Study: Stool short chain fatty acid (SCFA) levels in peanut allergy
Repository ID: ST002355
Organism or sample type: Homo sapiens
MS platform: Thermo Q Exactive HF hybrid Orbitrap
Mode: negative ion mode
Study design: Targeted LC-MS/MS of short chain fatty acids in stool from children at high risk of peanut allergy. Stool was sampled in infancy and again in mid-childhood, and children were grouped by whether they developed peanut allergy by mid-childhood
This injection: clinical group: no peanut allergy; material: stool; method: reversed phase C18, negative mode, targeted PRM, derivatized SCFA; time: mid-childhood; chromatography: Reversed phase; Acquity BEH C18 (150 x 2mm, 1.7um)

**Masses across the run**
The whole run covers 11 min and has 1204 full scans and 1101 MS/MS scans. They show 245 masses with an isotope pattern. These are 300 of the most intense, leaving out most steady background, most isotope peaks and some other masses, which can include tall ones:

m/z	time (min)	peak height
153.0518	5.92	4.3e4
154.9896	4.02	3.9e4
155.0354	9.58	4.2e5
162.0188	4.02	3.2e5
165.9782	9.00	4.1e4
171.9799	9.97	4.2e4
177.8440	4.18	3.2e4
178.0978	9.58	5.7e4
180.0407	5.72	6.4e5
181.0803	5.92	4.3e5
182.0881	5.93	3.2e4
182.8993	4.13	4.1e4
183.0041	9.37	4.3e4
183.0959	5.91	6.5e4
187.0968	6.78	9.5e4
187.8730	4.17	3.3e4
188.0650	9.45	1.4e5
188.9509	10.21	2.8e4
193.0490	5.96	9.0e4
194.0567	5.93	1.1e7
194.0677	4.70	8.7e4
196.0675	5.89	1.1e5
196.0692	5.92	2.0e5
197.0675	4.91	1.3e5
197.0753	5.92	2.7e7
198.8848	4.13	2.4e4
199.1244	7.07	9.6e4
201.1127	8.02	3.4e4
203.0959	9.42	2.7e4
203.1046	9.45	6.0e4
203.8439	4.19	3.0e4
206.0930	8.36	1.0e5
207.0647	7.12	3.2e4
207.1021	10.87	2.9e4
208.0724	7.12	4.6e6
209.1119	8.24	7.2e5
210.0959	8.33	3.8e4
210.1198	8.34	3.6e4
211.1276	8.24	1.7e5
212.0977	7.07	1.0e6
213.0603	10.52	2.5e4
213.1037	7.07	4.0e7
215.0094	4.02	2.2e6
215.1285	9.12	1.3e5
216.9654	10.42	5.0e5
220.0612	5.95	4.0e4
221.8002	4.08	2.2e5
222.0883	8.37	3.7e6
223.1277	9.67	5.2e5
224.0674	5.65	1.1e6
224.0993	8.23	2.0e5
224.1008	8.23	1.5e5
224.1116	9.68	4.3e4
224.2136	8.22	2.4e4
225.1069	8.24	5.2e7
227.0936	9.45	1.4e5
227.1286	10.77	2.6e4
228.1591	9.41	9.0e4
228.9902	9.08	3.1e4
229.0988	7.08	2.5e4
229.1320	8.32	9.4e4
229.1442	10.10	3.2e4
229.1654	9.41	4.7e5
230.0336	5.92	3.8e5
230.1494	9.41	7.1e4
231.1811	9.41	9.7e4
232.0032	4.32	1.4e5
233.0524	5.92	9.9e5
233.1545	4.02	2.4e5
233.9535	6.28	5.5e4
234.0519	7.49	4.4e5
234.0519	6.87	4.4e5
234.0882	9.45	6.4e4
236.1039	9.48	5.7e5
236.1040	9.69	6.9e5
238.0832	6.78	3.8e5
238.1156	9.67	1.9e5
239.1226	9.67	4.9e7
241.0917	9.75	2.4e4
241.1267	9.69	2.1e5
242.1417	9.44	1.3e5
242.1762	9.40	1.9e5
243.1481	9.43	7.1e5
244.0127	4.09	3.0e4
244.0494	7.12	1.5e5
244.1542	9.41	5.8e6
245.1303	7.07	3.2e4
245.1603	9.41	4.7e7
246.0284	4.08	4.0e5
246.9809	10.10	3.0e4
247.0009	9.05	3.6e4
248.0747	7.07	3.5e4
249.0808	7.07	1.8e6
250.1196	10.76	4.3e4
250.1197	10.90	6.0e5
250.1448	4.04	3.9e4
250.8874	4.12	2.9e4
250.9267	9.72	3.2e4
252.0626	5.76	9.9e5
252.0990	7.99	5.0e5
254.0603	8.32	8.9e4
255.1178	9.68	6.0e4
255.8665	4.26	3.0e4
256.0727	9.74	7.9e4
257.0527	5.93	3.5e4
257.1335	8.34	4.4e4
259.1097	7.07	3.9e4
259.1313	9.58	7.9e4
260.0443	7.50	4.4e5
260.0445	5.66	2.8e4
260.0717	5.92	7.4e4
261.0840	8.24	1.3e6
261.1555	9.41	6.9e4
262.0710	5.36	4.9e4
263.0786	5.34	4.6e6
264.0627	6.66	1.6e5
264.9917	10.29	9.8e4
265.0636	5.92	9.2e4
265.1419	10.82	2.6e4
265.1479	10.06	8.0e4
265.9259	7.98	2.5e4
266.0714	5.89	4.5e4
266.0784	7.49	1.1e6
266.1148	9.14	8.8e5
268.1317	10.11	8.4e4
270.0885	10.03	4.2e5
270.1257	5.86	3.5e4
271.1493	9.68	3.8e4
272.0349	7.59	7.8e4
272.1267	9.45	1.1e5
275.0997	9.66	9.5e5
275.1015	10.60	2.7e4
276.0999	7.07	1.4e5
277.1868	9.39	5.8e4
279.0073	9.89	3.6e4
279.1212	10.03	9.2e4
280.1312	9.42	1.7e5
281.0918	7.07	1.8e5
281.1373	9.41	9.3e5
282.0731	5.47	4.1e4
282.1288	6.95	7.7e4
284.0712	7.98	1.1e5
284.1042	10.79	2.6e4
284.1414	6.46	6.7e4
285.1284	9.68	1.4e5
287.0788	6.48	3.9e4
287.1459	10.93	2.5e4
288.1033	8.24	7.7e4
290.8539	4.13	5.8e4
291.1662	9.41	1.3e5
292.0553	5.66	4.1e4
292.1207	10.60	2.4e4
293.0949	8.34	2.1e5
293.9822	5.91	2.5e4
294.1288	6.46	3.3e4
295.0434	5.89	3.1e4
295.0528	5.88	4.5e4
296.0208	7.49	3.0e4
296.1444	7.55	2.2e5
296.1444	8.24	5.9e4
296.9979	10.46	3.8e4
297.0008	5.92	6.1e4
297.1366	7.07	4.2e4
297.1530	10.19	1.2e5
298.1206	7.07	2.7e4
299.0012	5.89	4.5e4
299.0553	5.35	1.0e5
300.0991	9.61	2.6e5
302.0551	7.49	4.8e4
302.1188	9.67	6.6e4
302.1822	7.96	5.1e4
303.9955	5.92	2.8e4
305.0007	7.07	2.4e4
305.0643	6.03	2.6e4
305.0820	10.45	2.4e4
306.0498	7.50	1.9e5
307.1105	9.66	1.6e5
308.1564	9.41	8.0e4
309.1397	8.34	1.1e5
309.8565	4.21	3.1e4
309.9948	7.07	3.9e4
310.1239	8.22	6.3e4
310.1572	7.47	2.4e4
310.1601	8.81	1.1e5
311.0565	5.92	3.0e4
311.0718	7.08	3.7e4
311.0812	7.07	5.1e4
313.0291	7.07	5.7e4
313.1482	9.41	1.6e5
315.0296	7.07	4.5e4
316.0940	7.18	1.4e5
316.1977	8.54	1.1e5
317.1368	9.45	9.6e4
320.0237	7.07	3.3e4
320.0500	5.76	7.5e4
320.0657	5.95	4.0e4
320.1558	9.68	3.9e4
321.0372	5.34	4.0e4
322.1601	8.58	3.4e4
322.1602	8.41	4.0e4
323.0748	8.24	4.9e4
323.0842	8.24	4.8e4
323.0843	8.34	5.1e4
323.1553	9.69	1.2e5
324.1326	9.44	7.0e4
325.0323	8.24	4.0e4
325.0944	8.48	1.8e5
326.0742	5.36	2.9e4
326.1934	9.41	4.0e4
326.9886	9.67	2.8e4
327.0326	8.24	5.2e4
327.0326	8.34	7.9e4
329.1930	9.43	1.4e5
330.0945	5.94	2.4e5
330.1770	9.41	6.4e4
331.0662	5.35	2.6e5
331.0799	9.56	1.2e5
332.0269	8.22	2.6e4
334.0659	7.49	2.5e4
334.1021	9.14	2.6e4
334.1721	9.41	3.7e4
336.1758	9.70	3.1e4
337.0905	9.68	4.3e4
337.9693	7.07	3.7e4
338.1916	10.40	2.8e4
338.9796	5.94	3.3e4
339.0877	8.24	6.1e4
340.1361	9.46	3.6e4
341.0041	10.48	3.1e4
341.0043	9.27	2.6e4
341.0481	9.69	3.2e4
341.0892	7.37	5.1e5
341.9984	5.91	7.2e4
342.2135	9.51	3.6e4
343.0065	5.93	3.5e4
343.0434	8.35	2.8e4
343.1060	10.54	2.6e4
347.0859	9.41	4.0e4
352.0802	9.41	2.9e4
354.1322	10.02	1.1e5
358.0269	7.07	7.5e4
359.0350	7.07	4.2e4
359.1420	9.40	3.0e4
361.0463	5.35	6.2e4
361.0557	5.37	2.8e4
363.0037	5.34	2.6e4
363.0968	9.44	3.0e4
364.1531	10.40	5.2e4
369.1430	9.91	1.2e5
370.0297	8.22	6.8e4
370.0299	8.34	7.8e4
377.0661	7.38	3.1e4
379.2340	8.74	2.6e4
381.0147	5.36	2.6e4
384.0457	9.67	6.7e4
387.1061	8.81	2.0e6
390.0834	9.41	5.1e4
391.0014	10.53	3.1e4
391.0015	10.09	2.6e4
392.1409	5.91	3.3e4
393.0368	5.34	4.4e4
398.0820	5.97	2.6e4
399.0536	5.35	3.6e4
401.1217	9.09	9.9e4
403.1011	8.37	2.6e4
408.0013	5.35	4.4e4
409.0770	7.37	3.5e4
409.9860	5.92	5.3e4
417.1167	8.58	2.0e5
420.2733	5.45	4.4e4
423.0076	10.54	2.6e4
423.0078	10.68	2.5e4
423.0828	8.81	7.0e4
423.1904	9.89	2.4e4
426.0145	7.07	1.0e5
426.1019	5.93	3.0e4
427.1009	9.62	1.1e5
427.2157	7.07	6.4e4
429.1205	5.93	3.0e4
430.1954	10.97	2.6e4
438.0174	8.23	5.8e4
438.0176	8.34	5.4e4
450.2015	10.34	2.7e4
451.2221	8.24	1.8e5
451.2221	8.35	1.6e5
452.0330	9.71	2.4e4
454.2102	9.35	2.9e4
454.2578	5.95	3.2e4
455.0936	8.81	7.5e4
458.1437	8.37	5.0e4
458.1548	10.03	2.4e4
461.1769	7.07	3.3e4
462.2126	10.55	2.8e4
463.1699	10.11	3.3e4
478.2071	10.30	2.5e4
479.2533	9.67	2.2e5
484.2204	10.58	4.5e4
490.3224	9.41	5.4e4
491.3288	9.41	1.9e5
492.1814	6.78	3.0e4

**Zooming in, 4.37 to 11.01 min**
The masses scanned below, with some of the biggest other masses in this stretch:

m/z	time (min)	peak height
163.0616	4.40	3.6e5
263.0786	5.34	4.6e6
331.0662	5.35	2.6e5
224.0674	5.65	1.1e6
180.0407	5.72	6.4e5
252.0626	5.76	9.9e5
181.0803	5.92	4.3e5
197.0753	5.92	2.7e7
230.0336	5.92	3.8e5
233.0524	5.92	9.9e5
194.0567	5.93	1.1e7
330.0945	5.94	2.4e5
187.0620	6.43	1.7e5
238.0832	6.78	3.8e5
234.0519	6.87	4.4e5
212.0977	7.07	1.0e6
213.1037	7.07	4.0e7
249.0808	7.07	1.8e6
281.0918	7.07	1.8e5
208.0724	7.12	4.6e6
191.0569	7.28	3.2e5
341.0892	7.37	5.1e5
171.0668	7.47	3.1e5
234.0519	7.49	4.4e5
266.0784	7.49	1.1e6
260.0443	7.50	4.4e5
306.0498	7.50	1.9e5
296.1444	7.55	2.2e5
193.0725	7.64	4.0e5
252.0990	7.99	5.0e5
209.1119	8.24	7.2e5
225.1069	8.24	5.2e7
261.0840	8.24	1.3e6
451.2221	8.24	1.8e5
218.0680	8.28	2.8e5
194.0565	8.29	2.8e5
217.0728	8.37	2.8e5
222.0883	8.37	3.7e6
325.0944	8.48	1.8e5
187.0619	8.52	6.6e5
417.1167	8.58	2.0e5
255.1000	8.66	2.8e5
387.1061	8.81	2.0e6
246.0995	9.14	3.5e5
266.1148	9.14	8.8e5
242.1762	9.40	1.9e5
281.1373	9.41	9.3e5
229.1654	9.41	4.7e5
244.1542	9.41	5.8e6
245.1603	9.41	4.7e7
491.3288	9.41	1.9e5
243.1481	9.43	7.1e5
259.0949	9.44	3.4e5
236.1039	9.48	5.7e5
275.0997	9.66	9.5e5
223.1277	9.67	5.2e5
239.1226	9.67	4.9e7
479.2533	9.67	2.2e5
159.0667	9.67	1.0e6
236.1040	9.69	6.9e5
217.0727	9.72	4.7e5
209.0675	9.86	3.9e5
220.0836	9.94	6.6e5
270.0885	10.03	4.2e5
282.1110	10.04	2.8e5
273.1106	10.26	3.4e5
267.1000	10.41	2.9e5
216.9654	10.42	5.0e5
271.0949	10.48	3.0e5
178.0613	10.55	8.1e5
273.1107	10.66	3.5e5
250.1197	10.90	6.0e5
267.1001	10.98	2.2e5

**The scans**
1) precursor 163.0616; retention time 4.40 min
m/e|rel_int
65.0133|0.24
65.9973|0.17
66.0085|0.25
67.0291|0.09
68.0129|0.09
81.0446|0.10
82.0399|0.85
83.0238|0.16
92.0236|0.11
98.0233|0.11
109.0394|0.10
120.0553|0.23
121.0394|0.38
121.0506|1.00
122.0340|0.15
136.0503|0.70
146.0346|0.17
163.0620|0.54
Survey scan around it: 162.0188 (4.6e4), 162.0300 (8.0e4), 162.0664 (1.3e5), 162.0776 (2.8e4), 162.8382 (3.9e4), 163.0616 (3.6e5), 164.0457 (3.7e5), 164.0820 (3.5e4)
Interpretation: Ion formula probably C7H7N4O-. The call may need more than this one scan. Estimated probability 0.55.
Annotated peaks: 163.0620 C7H7N4O- precursor; 146.0346 C7H4N3O-; 136.0503 C6H6N3O-; 120.0553 C6H6N3-; 109.0394 C5H5N2O-; 83.0238 C3H3N2O-; 82.0399 C3H4N3-; 81.0446 C4H5N2-; 67.0291 C3H3N2-; 65.0133 C3HN2-

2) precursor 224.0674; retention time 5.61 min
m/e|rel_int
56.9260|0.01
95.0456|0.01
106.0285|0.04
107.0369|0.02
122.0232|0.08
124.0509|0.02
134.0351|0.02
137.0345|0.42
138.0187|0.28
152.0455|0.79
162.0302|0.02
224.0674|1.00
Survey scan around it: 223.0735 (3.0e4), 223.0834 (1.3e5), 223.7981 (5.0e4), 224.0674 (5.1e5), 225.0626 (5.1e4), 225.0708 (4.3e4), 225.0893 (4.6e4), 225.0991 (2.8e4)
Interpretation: The ion is C9H10N3O4-. Estimated probability 1.00. Class: Benzene and substituted derivatives.
Annotated peaks: 224.0674 C9H10N3O4- precursor; 152.0455 C6H6N3O2-; 138.0187 C6H4NO3-; 137.0345 C6H5N2O2-; 106.0285 C6H4NO-

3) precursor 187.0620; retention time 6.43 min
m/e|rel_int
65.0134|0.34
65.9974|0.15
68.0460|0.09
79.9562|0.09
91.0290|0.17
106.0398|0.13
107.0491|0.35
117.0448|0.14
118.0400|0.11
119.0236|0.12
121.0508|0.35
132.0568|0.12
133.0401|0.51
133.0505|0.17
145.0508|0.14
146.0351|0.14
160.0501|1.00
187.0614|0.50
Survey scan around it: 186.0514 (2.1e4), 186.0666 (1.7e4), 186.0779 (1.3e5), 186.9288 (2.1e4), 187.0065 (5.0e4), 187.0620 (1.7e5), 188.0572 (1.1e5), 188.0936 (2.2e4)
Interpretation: Mass differences fit HCN to 160.0501, C2H2O to 145.0508. Small ions: 146.0351 C7H4N3O-, 133.0505 C5H9O4-. Formula: undetermined. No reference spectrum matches.

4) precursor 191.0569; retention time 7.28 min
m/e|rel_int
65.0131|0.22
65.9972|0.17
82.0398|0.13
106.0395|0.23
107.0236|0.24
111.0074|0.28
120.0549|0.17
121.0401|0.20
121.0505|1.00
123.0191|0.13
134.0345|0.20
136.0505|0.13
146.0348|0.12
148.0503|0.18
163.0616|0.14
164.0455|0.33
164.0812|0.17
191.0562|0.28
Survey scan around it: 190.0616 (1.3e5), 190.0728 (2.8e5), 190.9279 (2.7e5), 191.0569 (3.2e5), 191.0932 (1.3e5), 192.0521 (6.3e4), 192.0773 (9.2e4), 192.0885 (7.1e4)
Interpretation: Mass differences fit HCN to 164.0455. Small ions: 164.0455 C7H6N3O2-, 163.0616 C7H7N4O-, 123.0191 C5H3N2O2-. Formula: undetermined. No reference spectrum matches. The spectrum may be mixed.

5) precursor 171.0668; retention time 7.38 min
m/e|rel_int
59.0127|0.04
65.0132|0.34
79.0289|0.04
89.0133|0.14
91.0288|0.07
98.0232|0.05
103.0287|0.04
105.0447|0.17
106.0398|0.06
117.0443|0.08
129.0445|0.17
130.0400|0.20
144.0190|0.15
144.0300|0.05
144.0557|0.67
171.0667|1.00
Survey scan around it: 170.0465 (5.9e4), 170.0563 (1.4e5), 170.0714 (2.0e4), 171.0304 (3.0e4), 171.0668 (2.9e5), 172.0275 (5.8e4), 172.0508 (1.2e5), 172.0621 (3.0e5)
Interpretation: Ion formula probably C9H7N4-. The call may need more than this one scan. Estimated probability 0.59.
Ranked candidates for C9H8N4 [M-H]-: 2-(2-phenylhydrazinyl)propanedinitrile, N#CC(C#N)NNc1ccccc1 0.11; CC(CC(C#N)C#N)C(C#N)C#N (in silico) 0.04; 2-ethylpropane-1,1,3,3-tetracarbonitrile, CCC(C(C#N)C#N)C(C#N)C#N 0.03; not listed 0.82
Annotated peaks: 171.0667 C9H7N4- precursor; 144.0557 C8H6N3-; 130.0400 C7H4N3-; 129.0445 C8H5N2-; 106.0398 C5H4N3-; 105.0447 C6H5N2-; 79.0289 C4H3N2-

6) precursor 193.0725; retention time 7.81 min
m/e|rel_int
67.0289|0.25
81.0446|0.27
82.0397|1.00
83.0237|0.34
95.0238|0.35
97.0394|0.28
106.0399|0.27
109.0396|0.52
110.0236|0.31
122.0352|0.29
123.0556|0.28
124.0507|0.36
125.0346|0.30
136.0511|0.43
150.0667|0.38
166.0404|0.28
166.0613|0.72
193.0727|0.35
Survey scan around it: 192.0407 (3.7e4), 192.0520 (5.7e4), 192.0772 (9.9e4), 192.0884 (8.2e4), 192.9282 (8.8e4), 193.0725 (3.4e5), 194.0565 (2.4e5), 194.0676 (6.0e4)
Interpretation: Mass differences fit HCN to 166.0613, HNCO to 150.0667. Small ions: 124.0507 C5H6N3O-, 123.0556 C6H7N2O-, 122.0352 C5H4N3O-. Formula: undetermined. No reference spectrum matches.

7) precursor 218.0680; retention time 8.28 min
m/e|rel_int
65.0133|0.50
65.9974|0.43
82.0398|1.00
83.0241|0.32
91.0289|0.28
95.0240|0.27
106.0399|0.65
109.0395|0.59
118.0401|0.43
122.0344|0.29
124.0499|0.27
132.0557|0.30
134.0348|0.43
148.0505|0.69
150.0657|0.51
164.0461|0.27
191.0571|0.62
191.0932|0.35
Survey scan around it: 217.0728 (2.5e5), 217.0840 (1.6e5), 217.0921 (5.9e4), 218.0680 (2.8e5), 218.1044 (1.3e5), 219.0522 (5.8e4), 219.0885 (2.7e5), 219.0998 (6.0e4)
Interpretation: Ion formula probably C9H8N5O2-. Estimated probability 0.60.
Annotated peaks: 191.0571 C8H7N4O2-; 164.0461 C7H6N3O2-; 148.0505 C7H6N3O-; 134.0348 C6H4N3O-; 118.0401 C6H4N3-; 109.0395 C5H5N2O-; 106.0399 C5H4N3-; 95.0240 C4H3N2O-; 91.0289 C5H3N2-; 83.0241 C3H3N2O-; 82.0398 C3H4N3-; 65.9974 C3NO-; 65.0133 C3HN2-

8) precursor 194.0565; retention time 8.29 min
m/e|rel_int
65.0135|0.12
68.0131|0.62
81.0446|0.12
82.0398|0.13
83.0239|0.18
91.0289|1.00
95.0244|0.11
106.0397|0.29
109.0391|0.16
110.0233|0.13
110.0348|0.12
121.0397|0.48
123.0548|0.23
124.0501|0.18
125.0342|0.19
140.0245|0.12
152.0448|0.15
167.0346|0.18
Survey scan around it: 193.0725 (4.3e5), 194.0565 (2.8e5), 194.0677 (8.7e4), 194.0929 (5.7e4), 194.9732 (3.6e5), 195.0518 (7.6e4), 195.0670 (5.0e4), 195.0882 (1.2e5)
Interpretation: Mass differences fit C2H2O to 152.0448, 3 H2O to 140.0245, C5H7NO3 to 65.0135. Small ions: 95.0244 C4H3N2O-. Formula: undetermined. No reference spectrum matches.

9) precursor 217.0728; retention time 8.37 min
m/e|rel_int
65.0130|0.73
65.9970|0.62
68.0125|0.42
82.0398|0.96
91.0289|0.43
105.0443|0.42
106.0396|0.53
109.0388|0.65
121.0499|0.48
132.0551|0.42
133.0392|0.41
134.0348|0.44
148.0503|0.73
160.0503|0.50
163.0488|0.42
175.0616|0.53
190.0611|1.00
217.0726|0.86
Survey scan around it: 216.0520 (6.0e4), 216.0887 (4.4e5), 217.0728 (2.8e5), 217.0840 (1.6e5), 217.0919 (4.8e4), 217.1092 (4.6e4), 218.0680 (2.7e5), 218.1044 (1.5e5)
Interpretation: Ion formula probably C10H9N4O2-. This ion alone may not settle the call. Estimated probability 0.78. The spectrum may be mixed.
Annotated peaks: 217.0726 C10H9N4O2- precursor; 190.0611 C9H8N3O2-; 175.0616 C8H7N4O-; 160.0503 C8H6N3O-; 148.0503 C7H6N3O-; 134.0348 C6H4N3O-; 91.0289 C5H3N2-; 82.0398 C3H4N3-

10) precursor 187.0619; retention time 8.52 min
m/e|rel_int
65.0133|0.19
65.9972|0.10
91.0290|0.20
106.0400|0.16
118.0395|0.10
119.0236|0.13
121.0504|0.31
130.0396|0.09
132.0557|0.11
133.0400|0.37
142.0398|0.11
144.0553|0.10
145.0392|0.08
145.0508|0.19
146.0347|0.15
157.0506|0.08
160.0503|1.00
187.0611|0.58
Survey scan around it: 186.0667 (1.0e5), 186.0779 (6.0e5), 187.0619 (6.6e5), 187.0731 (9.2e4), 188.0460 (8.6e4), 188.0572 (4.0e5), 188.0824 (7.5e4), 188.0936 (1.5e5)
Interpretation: The ion is C9H7N4O-. May be an in-source fragment. Estimated probability 0.92.
Annotated peaks: 187.0611 C9H7N4O- precursor; 160.0503 C8H6N3O-; 157.0506 C8H5N4-; 146.0347 C7H4N3O-; 145.0508 C7H5N4-; 144.0553 C8H6N3-; 133.0400 C7H5N2O-; 130.0396 C7H4N3-; 106.0400 C5H4N3-; 91.0290 C5H3N2-; 65.0133 C3HN2-

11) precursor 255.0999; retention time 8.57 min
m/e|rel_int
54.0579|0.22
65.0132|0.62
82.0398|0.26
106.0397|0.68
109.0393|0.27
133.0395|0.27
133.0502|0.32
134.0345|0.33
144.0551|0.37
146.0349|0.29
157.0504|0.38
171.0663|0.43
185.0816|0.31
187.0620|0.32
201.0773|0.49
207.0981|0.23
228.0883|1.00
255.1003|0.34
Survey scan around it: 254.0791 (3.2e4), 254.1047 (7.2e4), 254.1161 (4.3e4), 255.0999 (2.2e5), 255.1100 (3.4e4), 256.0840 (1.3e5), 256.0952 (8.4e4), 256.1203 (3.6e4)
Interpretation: Mass differences fit HCN to 228.0883. Small ions: 157.0504 C7H9O4-, 133.0502 C5H9O4-. Formula: undetermined. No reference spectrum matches.

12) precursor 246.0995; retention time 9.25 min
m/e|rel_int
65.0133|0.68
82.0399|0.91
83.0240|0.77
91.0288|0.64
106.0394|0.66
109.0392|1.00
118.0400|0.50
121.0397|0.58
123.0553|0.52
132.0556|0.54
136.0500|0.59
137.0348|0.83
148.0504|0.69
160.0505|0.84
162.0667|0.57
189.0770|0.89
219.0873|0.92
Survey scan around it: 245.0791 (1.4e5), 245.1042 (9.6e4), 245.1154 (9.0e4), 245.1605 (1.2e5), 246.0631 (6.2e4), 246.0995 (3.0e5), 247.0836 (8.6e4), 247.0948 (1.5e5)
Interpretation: The ion is C11H12N5O2-. This ion alone may not settle the call. Estimated probability 0.91.
Annotated peaks: 219.0873 C10H11N4O2-; 189.0770 C9H9N4O-; 162.0667 C8H8N3O-; 160.0505 C8H6N3O-; 148.0504 C7H6N3O-; 137.0348 C6H5N2O2-; 123.0553 C6H7N2O-; 118.0400 C6H4N3-; 83.0240 C3H3N2O-; 82.0399 C3H4N3-

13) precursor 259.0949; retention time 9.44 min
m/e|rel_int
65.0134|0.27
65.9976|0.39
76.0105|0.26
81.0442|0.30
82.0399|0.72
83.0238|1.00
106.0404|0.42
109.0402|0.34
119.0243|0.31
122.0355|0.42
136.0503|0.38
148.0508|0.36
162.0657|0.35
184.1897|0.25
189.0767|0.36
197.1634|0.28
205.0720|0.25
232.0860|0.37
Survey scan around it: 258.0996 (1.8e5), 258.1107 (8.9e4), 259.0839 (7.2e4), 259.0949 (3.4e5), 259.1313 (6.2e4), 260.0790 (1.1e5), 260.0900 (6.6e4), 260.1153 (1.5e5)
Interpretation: Ion formula probably C11H11N6O2-. This ion alone may not settle the call. Estimated probability 0.69.
Annotated peaks: 205.0720 C9H9N4O2-; 189.0767 C9H9N4O-; 148.0508 C7H6N3O-; 136.0503 C6H6N3O-; 122.0355 C5H4N3O-; 109.0402 C5H5N2O-; 106.0404 C5H4N3-; 82.0399 C3H4N3-; 65.9976 C3NO-; 65.0134 C3HN2-

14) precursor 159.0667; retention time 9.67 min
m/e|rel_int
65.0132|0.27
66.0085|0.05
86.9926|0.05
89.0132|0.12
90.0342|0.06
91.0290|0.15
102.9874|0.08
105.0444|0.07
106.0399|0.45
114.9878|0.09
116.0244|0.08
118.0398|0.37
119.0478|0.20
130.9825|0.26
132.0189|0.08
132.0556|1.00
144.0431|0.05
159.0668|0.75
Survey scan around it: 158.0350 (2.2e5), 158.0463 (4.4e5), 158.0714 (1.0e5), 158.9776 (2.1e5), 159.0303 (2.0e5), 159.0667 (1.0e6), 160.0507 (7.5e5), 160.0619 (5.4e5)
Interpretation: Small ions: 90.0342 C6H4N-. Formula: undetermined. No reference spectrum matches.

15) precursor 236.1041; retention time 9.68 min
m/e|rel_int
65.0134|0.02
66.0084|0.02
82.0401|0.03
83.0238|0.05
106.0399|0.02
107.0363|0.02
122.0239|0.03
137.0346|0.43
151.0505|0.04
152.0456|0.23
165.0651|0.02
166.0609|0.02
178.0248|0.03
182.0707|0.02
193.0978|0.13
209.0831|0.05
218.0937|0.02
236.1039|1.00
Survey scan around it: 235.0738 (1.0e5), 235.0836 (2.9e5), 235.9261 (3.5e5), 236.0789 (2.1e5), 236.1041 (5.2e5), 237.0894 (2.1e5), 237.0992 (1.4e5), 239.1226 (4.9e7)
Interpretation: Ion C11H14N3O3-, likely [M-H]- of C11H15N3O3; structure open. Estimated probability 0.95. Class: Benzene and substituted derivatives.
Ranked candidates for C11H15N3O3 [M-H]-: N'-(4-nitrophenyl)pentanehydrazide, CCCCC(=O)NNc1ccc([N+](=O)[O-])cc1 0.25; CC(C)CC(=O)NNc1ccc([N+](=O)[O-])cc1 (in silico) 0.04; not listed 0.71
Annotated peaks: 236.1039 C11H14N3O3- precursor; 218.0937 C11H12N3O2-; 193.0978 C10H13N2O2-; 182.0707 C11H8N3-; 178.0248 C7H4N3O3-; 166.0609 C7H8N3O2-; 152.0456 C6H6N3O2-; 151.0505 C7H7N2O2-; 137.0346 C6H5N2O2-; 122.0239 C6H4NO2-; 106.0399 C5H4N3-; 83.0238 C3H3N2O-; 82.0401 C3H4N3-; 65.0134 C3HN2-

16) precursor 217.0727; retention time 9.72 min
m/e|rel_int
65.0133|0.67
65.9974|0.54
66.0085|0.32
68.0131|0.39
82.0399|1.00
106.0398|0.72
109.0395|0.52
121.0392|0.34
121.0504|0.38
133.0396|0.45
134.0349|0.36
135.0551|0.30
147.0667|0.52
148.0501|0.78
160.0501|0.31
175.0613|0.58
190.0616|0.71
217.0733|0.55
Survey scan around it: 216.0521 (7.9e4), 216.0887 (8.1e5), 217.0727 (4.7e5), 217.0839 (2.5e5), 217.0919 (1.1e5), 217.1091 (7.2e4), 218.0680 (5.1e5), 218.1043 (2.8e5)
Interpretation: The ion is C10H9N4O2-. Estimated probability 0.92.
Annotated peaks: 217.0733 C10H9N4O2- precursor; 190.0616 C9H8N3O2-; 175.0613 C8H7N4O-; 160.0501 C8H6N3O-; 148.0501 C7H6N3O-; 147.0667 C7H7N4-; 135.0551 C7H7N2O-; 134.0349 C6H4N3O-; 133.0396 C7H5N2O-; 109.0395 C5H5N2O-; 106.0398 C5H4N3-; 82.0399 C3H4N3-; 68.0131 C3H2NO-; 65.9974 C3NO-

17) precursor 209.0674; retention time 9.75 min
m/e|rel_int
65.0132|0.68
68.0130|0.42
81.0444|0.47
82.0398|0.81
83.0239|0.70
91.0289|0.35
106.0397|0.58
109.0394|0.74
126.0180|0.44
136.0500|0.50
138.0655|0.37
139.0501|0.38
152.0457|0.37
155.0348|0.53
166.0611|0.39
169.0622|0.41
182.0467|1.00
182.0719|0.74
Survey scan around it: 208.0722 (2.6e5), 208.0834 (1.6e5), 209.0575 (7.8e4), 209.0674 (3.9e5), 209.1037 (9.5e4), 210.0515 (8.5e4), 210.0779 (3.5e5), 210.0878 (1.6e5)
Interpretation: Mass differences fit HNCO to 166.0611, 3 H2O to 155.0348. Small ions: 155.0348 C7H7O4-, 152.0457 C6H6N3O2-. Formula: undetermined. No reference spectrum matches.

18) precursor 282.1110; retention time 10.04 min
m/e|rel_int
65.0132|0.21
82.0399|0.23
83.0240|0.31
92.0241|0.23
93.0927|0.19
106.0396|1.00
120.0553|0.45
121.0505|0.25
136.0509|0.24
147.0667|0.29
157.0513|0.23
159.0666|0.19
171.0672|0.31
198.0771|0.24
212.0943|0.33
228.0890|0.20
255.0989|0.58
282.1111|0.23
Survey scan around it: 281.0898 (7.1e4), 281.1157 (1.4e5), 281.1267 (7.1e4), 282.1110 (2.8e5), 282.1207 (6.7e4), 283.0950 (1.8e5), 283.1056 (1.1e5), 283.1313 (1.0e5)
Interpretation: Mass differences fit HCN to 255.0989. Small ions: 171.0672 C9H7N4-, 159.0666 C8H7N4-, 157.0513 C8H5N4-, 147.0667 C7H7N4-. Formula: undetermined. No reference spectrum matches.

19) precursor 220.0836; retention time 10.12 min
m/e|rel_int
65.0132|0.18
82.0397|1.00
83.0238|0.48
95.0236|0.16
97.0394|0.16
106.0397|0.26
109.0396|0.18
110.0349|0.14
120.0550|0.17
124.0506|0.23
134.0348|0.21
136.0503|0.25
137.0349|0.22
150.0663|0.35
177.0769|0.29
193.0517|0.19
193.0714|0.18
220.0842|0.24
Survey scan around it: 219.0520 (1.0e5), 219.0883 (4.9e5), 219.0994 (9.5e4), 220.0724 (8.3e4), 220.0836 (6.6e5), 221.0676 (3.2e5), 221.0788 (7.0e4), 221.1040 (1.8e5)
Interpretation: The ion is C9H10N5O2-. Estimated probability 0.94.
Annotated peaks: 220.0842 C9H10N5O2- precursor; 193.0714 C8H9N4O2-; 177.0769 C8H9N4O-; 150.0663 C7H8N3O-; 137.0349 C6H5N2O2-; 136.0503 C6H6N3O-; 134.0348 C6H4N3O-; 124.0506 C5H6N3O-; 110.0349 C4H4N3O-; 109.0396 C5H5N2O-; 106.0397 C5H4N3-

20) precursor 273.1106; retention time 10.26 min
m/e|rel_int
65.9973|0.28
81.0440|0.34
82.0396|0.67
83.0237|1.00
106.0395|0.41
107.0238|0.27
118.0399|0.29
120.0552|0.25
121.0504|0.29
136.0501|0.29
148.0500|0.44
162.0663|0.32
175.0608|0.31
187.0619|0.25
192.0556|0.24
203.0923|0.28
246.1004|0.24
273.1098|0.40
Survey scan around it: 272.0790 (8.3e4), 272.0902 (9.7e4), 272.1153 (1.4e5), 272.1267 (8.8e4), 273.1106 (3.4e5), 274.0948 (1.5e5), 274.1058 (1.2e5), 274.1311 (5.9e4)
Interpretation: Mass differences fit HCN to 246.1004. Small ions: 162.0663 C8H8N3O-. Formula: undetermined. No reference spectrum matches.

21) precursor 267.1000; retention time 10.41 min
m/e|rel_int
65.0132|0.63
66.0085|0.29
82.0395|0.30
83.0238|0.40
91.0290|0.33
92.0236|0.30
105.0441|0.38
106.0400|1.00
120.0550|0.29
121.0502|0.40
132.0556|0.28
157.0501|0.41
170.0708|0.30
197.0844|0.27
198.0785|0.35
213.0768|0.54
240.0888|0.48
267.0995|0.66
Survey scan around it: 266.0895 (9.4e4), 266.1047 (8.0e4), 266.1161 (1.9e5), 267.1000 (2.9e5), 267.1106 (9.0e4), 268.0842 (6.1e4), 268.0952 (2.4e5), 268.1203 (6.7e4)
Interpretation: Mass differences fit HCN to 240.0888. Small ions: 157.0501 C7H9O4-. Formula: undetermined. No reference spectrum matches.

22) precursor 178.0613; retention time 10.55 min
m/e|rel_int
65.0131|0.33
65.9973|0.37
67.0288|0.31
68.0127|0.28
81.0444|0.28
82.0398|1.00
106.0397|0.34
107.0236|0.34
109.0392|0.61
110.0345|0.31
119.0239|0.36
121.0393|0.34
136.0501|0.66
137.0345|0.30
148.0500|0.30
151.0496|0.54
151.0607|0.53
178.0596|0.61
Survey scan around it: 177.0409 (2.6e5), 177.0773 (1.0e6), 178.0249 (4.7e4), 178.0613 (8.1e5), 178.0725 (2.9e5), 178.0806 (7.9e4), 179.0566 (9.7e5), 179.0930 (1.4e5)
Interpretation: Mass differences fit HCN to 151.0496, CH2O to 148.0500, C2H2O to 136.0501. Formula: undetermined. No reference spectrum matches.

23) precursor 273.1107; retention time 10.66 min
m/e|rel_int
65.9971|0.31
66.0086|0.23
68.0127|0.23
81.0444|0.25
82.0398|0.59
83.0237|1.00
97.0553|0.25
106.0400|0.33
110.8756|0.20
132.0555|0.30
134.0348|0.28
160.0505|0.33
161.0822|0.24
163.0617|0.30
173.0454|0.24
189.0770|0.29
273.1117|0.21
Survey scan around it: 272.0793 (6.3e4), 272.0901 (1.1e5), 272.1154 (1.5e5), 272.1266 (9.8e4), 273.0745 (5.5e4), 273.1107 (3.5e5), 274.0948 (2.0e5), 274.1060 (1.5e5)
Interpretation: Small ions: 173.0454 C7H9O5-, 161.0822 C8H9N4-. Formula: undetermined. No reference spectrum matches.

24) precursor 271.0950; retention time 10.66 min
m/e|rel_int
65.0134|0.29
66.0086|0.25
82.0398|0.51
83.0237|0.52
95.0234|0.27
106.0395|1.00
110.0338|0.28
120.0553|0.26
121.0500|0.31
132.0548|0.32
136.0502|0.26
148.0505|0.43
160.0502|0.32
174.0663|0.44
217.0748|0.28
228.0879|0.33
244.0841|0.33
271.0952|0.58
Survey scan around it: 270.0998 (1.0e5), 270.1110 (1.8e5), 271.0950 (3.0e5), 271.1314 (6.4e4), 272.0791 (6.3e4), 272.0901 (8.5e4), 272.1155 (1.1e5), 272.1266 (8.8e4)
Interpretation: Mass differences fit HCN to 244.0841, HNCO to 228.0879. Small ions: 174.0663 C9H8N3O-. Formula: undetermined. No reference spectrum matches.

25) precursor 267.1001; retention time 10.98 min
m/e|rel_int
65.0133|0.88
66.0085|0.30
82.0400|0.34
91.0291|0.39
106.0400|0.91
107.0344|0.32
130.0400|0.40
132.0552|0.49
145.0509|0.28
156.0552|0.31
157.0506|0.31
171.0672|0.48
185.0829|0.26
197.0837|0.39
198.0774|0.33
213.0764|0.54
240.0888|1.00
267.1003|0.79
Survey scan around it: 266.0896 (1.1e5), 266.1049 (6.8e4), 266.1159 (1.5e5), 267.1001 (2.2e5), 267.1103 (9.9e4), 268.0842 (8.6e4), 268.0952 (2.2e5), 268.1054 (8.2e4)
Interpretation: Mass differences fit HCN to 240.0888. Small ions: 171.0672 C9H7N4-, 107.0344 C3H7O4-. Formula: undetermined. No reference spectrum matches.

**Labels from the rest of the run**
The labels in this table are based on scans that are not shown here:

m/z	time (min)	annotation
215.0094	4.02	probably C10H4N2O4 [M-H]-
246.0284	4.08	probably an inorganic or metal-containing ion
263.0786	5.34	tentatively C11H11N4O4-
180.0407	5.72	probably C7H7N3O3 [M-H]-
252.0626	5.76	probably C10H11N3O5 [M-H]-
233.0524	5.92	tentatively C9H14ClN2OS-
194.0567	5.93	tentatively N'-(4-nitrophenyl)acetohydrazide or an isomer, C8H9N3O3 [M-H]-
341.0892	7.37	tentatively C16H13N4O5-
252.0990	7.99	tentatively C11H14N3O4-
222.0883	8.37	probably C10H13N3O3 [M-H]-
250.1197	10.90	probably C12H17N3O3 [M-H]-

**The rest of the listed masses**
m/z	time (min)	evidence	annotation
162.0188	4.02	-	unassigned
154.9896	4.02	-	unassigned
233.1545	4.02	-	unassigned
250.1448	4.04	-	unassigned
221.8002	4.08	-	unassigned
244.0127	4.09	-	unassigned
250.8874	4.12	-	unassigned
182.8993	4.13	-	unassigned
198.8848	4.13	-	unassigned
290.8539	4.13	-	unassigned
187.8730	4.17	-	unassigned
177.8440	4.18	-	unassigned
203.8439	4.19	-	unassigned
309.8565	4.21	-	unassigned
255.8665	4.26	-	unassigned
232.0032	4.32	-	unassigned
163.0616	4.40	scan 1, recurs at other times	tentatively C7H7N4O- (perhaps background, or a peak's tail)
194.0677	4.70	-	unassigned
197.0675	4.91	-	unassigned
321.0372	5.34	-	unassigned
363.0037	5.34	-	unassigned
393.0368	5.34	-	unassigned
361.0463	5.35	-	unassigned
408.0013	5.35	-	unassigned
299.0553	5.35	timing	probably [M+Cl]- of the molecule that gives 263.0786 (tentatively C11H12N4O4)
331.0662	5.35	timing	probably [M-H+HCOONa]- of the molecule that gives 263.0786 (tentatively C11H12N4O4)
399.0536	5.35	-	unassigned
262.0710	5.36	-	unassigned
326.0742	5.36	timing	probably [M+NO3]- of the molecule that gives 263.0786 (tentatively C11H12N4O4)
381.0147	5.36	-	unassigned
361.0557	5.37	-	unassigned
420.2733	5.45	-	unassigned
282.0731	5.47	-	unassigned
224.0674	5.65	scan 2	C9H10N3O4-, which with 260.0445 and 292.0553 fits [M-H]- of C9H11N3O4
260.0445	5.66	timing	probably [M+Cl]- of the molecule that gives 224.0674 (C9H11N3O4)
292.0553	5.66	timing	probably [M-H+HCOONa]- of the molecule that gives 224.0674 (C9H11N3O4)
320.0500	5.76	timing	probably [M-H+HCOONa]- of the molecule that gives 252.0626 (C10H11N3O5)
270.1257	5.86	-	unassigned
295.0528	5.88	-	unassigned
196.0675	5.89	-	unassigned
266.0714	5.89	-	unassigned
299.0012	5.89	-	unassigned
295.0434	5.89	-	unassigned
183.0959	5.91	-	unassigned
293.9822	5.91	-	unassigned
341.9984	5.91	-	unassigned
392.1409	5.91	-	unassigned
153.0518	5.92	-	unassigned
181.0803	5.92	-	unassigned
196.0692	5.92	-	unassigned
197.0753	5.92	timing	probably [M-H]- of the molecule that gives 233.0524 (tentatively C9H14N2OS)
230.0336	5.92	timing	probably [M+Cl]- of the molecule that gives 194.0567 (tentatively N'-(4-nitrophenyl)acetohydrazide or an isomer)
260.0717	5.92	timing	probably [M+NO3]- of the molecule that gives 233.0524 (tentatively C9H14N2OS)
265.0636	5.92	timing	probably [M-H+HCOONa]- of the molecule that gives 233.0524 (tentatively C9H14N2OS)
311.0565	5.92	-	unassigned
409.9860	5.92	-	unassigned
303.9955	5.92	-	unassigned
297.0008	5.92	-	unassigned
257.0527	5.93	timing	probably [M+NO3]- of the molecule that gives 194.0567 (tentatively N'-(4-nitrophenyl)acetohydrazide or an isomer)
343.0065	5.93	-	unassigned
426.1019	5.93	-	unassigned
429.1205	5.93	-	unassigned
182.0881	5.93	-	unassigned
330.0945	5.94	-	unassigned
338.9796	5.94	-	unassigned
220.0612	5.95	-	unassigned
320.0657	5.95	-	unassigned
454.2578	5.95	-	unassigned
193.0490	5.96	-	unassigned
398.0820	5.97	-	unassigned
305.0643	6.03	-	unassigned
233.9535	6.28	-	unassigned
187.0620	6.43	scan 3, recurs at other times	unassigned (perhaps background, or a peak's tail)
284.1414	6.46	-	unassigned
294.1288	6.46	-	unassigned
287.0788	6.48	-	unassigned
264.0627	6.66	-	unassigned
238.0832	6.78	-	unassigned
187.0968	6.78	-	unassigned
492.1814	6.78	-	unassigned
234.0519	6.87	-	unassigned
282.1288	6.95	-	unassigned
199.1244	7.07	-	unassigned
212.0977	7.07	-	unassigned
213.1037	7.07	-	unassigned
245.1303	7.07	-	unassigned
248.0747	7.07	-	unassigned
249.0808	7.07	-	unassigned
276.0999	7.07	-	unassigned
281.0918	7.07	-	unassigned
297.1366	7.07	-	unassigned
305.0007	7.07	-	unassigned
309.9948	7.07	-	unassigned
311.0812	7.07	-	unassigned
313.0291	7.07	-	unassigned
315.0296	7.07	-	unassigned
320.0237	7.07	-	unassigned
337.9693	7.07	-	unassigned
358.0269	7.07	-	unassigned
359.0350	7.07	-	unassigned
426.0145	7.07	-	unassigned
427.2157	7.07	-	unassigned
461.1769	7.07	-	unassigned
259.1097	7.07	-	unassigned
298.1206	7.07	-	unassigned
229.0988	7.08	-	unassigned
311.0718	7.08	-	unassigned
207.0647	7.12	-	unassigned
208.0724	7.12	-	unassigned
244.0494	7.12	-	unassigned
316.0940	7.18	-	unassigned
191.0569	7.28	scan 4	unassigned
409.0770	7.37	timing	probably [M-H+HCOONa]- of the molecule that gives 341.0892 (tentatively C16H14N4O5)
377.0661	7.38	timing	probably [M+Cl]- of the molecule that gives 341.0892 (tentatively C16H14N4O5)
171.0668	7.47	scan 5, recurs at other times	tentatively C9H7N4- (perhaps background, or a peak's tail)
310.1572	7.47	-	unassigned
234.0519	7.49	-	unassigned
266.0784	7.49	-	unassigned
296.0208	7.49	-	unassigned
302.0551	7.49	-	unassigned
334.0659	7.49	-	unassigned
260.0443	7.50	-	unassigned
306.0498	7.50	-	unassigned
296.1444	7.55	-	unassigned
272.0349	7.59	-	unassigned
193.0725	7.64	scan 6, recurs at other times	unassigned (perhaps background, or a peak's tail)
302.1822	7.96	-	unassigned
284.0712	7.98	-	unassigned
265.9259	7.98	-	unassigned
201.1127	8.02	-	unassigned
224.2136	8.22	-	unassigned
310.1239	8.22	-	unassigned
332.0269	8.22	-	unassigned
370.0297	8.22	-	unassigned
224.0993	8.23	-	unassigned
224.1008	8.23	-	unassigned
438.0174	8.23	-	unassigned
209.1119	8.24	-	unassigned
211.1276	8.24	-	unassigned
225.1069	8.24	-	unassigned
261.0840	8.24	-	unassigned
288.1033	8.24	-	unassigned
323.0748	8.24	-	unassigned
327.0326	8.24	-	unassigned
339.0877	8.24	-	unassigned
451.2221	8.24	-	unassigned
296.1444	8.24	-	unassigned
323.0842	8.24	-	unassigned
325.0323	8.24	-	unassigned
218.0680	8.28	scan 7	tentatively C9H8N5O2-
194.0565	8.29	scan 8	unassigned
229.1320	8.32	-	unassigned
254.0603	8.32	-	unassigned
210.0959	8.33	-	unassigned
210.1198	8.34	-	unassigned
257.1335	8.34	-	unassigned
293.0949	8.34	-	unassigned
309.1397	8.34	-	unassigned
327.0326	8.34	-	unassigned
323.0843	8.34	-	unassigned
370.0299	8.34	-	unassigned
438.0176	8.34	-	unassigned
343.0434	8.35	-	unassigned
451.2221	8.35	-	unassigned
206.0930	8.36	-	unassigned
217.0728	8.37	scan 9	tentatively C10H9N4O2- (the spectrum may be mixed)
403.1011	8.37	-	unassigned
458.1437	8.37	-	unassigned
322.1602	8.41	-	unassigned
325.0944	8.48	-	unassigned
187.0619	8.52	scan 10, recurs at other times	probably C9H7N4O- (perhaps background, or a peak's tail)
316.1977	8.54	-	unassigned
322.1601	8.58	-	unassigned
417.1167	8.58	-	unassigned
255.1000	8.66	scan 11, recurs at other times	unassigned (perhaps background, or a peak's tail)
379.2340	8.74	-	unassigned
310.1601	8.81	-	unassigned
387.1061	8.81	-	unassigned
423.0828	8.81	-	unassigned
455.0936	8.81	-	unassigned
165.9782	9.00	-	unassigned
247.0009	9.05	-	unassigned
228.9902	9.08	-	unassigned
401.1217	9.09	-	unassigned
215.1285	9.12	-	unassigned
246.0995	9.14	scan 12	probably C11H12N5O2-
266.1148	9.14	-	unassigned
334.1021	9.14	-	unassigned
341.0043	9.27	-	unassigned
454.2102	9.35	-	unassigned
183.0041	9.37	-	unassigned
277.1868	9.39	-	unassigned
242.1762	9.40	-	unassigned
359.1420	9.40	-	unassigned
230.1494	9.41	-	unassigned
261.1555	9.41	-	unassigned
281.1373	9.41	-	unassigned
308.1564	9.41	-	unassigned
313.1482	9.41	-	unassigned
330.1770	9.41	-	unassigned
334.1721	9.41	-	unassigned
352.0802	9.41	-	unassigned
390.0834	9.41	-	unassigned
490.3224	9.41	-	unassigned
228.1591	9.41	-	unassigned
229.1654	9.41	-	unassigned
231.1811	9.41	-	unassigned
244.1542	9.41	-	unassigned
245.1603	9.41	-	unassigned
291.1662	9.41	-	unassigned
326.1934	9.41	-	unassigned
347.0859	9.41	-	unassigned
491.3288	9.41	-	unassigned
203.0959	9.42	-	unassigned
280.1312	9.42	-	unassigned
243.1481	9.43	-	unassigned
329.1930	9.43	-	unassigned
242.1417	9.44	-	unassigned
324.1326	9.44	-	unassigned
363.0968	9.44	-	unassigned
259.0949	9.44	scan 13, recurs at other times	tentatively C11H11N6O2- (perhaps background, or a peak's tail)
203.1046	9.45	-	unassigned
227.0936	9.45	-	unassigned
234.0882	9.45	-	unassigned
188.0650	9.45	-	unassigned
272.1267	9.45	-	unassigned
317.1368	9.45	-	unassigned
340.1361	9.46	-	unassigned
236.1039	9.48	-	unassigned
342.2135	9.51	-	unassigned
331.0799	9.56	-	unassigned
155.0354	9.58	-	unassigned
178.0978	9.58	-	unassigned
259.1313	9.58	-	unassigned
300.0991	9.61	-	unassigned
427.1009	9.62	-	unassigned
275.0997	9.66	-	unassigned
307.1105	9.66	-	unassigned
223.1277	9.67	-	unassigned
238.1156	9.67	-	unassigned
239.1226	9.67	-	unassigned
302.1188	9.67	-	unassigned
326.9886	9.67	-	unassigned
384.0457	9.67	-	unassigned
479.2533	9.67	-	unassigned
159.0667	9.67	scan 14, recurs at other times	unassigned (perhaps background, or a peak's tail)
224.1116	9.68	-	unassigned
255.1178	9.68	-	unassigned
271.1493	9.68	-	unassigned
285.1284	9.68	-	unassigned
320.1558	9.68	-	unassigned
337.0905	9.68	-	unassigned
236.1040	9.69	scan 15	probably C11H15N3O3 [M-H]-
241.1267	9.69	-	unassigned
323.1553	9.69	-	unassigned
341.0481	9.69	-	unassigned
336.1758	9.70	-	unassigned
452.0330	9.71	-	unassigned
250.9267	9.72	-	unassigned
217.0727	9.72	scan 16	C10H9N4O2-
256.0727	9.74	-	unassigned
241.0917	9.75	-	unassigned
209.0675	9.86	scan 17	unassigned
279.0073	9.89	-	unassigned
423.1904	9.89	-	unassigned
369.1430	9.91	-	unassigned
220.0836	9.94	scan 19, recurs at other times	C9H10N5O2- (perhaps background, or a peak's tail)
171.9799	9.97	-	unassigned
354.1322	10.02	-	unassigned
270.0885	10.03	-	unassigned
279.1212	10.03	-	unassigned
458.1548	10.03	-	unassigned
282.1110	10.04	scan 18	unassigned
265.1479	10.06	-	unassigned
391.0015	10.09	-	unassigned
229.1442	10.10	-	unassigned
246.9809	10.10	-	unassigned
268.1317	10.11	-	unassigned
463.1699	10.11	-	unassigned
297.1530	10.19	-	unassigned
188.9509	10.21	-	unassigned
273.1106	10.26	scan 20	unassigned
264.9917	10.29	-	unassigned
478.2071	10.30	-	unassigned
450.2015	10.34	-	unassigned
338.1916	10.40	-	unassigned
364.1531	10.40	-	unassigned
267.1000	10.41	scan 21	unassigned
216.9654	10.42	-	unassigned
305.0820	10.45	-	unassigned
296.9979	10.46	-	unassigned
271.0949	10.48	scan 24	unassigned
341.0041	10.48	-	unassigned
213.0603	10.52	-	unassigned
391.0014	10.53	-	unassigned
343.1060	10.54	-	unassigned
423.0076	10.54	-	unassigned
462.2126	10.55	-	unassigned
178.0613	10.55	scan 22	unassigned
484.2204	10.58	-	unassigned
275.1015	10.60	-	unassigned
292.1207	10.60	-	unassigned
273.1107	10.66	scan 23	unassigned
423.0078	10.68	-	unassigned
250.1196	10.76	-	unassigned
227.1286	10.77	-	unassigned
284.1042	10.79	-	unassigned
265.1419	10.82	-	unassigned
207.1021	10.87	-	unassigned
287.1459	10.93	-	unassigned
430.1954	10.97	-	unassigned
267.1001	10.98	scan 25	unassigned

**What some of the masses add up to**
- At 5.34 min, 4 masses probably come from one molecule, C11H12N4O4: 263.0786 [M-H]-, 299.0553 [M+Cl]-, 326.0742 [M+NO3]- and 331.0662 [M-H+HCOONa]-.
- At 5.65 min, 3 masses probably come from one molecule, C9H11N3O4: 224.0674 [M-H]-, 260.0445 [M+Cl]- and 292.0553 [M-H+HCOONa]-.
- At 5.76 min, 2 masses probably come from one molecule, C10H11N3O5: 252.0626 [M-H]- and 320.0500 [M-H+HCOONa]-.
- At 5.92 min, 4 masses probably come from one molecule, C9H14N2OS: 233.0524 [M+Cl]-, 197.0753 [M-H]-, 260.0717 [M+NO3]- and 265.0636 [M-H+HCOONa]-.
- At 5.93 min, 3 masses probably come from one molecule, tentatively N'-(4-nitrophenyl)acetohydrazide or an isomer (C8H9N3O3): 194.0567 [M-H]-, 230.0336 [M+Cl]- and 257.0527 [M+NO3]-.
- At 7.37 min, 3 masses probably come from one molecule, C16H14N4O5: 341.0892 [M-H]-, 377.0661 [M+Cl]- and 409.0770 [M-H+HCOONa]-.